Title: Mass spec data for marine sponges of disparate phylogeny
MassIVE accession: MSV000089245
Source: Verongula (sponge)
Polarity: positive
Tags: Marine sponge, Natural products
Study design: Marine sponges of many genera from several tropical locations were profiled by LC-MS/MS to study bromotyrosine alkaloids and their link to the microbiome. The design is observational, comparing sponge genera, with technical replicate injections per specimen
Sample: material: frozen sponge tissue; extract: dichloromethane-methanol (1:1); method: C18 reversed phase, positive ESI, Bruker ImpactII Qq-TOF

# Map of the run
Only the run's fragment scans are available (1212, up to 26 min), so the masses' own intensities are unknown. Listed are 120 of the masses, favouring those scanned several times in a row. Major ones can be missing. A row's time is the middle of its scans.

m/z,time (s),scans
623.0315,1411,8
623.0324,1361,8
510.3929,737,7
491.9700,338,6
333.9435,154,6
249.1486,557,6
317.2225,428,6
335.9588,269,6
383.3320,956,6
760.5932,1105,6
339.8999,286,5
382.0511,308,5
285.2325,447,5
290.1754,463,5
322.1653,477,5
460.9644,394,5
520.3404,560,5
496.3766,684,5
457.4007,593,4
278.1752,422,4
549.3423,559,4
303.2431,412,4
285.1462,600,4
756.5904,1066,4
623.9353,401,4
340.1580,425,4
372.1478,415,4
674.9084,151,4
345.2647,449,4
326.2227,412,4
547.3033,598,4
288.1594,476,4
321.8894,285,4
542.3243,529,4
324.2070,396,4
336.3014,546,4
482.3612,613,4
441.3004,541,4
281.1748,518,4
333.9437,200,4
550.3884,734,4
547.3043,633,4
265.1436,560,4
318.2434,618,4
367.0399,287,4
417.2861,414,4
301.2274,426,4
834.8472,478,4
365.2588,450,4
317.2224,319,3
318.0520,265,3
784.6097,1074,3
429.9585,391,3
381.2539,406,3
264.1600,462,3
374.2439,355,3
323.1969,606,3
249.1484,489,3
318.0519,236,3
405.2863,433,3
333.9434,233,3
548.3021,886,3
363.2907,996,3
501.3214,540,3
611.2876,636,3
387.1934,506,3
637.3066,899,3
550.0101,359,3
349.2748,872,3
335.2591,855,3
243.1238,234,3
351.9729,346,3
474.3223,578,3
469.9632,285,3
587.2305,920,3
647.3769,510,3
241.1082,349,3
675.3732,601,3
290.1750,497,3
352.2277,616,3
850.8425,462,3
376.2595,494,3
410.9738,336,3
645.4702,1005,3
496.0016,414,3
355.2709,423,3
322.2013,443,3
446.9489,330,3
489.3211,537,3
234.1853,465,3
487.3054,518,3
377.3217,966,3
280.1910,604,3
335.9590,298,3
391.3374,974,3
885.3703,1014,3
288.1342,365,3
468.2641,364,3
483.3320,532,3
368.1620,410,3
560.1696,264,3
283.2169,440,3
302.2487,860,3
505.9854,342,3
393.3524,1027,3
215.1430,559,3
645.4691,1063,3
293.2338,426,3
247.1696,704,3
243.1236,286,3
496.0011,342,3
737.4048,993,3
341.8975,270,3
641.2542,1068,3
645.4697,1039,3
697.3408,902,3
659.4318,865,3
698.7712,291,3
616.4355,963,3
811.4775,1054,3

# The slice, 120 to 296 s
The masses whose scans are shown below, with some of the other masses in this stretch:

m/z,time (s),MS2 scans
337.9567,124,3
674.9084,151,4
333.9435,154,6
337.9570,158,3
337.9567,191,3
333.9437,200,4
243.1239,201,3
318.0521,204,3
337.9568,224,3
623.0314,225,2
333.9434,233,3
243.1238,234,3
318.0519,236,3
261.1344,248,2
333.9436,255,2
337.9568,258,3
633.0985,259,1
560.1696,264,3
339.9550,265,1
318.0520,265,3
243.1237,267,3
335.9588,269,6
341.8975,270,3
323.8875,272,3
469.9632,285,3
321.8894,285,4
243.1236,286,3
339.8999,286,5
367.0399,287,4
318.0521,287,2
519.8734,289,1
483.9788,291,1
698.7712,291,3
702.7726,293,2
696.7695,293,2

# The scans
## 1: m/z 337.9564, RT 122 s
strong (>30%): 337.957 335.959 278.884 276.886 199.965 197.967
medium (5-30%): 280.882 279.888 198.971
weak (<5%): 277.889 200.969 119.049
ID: Reads as inorganic or metal-containing ion. Estimated probability 0.80.

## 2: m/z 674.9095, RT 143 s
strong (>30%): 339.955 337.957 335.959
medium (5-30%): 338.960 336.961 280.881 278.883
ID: Reads as inorganic or metal-containing ion. Estimated probability 0.80.

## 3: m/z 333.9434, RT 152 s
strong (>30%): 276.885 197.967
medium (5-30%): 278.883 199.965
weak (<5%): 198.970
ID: No formula scored well. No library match.

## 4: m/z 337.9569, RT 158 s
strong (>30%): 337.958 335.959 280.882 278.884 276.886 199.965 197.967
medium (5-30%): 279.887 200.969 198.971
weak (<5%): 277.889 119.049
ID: Reads as inorganic or metal-containing ion. Estimated probability 0.80.

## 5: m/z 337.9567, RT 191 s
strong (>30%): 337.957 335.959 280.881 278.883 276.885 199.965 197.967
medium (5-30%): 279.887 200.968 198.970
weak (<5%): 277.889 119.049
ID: Reads as inorganic or metal-containing ion. Estimated probability 0.80.

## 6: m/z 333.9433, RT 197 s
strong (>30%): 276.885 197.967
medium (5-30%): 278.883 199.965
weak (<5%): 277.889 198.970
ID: Ion formula probably C11H14Br2NO+. Estimated probability 0.53.
Assigned peaks: 197.967: C8H7BrO+•; 276.885: C8H7Br2O+ loss of C3H7N

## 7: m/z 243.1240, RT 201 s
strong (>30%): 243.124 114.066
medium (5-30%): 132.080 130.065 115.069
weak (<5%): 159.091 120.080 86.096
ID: Ion formula probably C13H15N4O+. Estimated probability 0.53.
Assigned peaks: 114.066: C4H8N3O+ loss of C9H7N; 130.065: C9H8N+ loss of C4H7N3O; 132.080: C9H10N+ loss of C4H5N3O; 243.124: C13H15N4O+ precursor

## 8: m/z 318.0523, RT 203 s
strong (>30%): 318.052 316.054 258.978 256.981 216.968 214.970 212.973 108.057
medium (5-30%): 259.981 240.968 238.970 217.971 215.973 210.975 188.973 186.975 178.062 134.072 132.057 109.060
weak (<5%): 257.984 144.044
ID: Reads as inorganic or metal-containing ion. Estimated probability 0.80.

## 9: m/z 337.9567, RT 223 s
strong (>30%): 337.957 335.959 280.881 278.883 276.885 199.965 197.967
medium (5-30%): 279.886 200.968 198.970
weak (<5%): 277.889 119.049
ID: Reads as inorganic or metal-containing ion. Estimated probability 0.80.

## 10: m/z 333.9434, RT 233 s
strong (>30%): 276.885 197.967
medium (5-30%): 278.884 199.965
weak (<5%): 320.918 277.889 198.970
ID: Ion formula probably C11H14Br2NO+. Estimated probability 0.53.
Assigned peaks: 197.967: C8H7BrO+•; 276.885: C8H7Br2O+ loss of C3H7N

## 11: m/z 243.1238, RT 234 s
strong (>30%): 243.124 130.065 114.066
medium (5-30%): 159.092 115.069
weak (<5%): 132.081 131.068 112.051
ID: Ion formula probably C13H15N4O+. Estimated probability 0.53.
Assigned peaks: 114.066: C4H8N3O+ loss of C9H7N; 130.065: C9H8N+ loss of C4H7N3O; 132.081: C9H10N+ loss of C4H5N3O; 159.092: C10H11N2+ loss of C3H4N2O; 243.124: C13H15N4O+ precursor

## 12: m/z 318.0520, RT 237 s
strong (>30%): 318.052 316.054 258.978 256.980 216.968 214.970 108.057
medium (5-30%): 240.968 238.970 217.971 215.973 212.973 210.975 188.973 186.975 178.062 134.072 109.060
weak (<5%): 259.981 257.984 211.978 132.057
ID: Reads as inorganic or metal-containing ion. Estimated probability 0.80.

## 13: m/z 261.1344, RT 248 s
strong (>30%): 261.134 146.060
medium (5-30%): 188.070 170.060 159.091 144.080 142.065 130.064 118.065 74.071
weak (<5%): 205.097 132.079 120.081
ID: Fragments with one fitting formula: 159.091 C10H11N2+, 144.080 C10H10N+, 142.065 C10H8N+, 120.081 C8H10N+, 118.065 C8H8N+, 74.071 C2H8N3+. Ranked ion formulas (unconfirmed): C13H17N4O2+ 0.12. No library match.

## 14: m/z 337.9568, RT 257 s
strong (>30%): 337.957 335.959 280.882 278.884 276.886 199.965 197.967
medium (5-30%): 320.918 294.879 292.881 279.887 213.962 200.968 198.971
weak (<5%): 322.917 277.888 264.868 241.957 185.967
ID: Reads as inorganic or metal-containing ion. Estimated probability 0.80.

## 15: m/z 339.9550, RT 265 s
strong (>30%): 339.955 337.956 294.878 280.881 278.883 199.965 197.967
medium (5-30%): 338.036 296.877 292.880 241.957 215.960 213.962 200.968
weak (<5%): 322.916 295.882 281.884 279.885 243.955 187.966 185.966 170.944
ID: Reads as inorganic or metal-containing ion. Estimated probability 0.80.

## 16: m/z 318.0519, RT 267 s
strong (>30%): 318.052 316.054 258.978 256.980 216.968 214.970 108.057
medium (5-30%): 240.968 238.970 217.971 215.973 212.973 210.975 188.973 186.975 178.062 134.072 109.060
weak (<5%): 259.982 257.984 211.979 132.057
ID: Reads as inorganic or metal-containing ion. Estimated probability 0.80.

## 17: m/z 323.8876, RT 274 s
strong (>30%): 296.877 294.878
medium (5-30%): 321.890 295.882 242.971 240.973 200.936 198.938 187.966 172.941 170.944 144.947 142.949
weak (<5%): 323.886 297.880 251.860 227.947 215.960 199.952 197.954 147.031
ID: Reads as inorganic or metal-containing ion. Estimated probability 0.80.

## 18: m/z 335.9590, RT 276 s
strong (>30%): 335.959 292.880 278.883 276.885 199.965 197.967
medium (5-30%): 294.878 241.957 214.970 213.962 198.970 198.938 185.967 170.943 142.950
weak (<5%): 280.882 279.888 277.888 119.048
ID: Reads as inorganic or metal-containing ion. Estimated probability 0.80.

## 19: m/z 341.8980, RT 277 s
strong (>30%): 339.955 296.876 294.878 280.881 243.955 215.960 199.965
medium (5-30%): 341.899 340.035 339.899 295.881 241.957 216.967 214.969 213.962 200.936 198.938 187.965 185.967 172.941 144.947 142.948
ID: Reads as inorganic or metal-containing ion. Estimated probability 0.80.

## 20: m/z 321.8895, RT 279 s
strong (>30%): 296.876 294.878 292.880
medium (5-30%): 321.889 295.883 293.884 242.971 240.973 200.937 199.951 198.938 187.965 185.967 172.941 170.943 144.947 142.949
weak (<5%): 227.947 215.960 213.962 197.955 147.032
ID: Reads as inorganic or metal-containing ion. Estimated probability 0.80.

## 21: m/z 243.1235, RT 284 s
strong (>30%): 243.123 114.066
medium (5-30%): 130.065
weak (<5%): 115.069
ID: Ion formula probably C13H15N4O+. Estimated probability 0.53.
Assigned peaks: 114.066: C4H8N3O+ loss of C9H7N; 130.065: C9H8N+ loss of C4H7N3O; 243.123: C13H15N4O+ precursor

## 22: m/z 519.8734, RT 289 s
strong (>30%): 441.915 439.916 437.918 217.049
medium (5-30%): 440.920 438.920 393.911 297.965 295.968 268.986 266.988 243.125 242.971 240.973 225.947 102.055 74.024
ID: Reads as inorganic or metal-containing ion. Estimated probability 0.65.

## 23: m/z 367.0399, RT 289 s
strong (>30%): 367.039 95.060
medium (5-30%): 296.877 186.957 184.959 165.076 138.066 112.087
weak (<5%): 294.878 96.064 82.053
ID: [M+H]+ of C14H15BrN4O3; best candidate, uncertain: O=C(NCCc1cnc[nH]1)C(Cc1ccc(O)c(Br)c1)=NO. Estimated probability 0.54.
Assigned peaks: 95.060: C5H7N2+; 112.087: C5H10N3+; 138.066: C6H8N3O+; 367.039: C14H16BrN4O3+ precursor
Possible structures for C14H15BrN4O3 [M+H]+ (probability): O=C(NCCc1cnc[nH]1)C(Cc1ccc(O)c(Br)c1)=NO 54%; none of these 46%

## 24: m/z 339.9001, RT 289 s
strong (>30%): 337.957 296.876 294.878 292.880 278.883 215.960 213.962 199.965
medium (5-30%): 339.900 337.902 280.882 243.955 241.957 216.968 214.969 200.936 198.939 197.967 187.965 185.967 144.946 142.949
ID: Reads as inorganic or metal-containing ion. Estimated probability 0.80.

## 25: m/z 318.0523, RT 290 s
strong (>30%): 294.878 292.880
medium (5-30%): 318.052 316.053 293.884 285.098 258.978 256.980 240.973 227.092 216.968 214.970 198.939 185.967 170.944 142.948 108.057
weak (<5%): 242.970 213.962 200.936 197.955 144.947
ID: Reads as inorganic or metal-containing ion. Estimated probability 0.65.

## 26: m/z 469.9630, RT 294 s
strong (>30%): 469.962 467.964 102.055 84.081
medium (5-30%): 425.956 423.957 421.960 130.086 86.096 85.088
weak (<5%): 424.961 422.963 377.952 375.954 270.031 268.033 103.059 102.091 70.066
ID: Precursor loses CH2O2 to 423.957, CH4S to 421.960. Fragments with one fitting formula: 102.055 C4H8NO2+, 86.096 C5H12N+, 84.081 C5H10N+, 70.066 C4H8N+. No formula scored well. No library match.

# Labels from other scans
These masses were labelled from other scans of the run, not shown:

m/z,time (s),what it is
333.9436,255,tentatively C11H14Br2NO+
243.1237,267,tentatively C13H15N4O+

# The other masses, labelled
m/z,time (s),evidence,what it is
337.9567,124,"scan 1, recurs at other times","probably an inorganic or metal-containing ion (perhaps background, or a peak's tail)"
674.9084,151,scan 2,probably an inorganic or metal-containing ion
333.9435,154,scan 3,unknown
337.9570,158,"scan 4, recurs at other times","probably an inorganic or metal-containing ion (perhaps background, or a peak's tail)"
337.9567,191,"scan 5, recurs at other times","probably an inorganic or metal-containing ion (perhaps background, or a peak's tail)"
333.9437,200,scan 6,tentatively C11H14Br2NO+
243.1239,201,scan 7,tentatively C13H15N4O+
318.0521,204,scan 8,probably an inorganic or metal-containing ion
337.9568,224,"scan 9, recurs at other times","probably an inorganic or metal-containing ion (perhaps background, or a peak's tail)"
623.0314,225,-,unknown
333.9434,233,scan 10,tentatively C11H14Br2NO+
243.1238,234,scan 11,tentatively C13H15N4O+
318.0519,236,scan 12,probably an inorganic or metal-containing ion
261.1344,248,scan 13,unknown
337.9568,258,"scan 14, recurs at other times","probably an inorganic or metal-containing ion (perhaps background, or a peak's tail)"
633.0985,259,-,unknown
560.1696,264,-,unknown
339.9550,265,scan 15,probably an inorganic or metal-containing ion
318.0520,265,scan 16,probably an inorganic or metal-containing ion
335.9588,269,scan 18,probably an inorganic or metal-containing ion
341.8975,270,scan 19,probably an inorganic or metal-containing ion
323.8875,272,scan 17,probably an inorganic or metal-containing ion
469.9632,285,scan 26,unknown
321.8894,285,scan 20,probably an inorganic or metal-containing ion
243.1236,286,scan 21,tentatively C13H15N4O+
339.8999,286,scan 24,probably an inorganic or metal-containing ion
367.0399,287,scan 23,"tentatively O=C(NCCc1cnc[nH]1)C(Cc1ccc(O)c(Br)c1)=NO, C14H15BrN4O3 [M+H]+"
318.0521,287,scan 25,probably an inorganic or metal-containing ion
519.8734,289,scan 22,probably an inorganic or metal-containing ion
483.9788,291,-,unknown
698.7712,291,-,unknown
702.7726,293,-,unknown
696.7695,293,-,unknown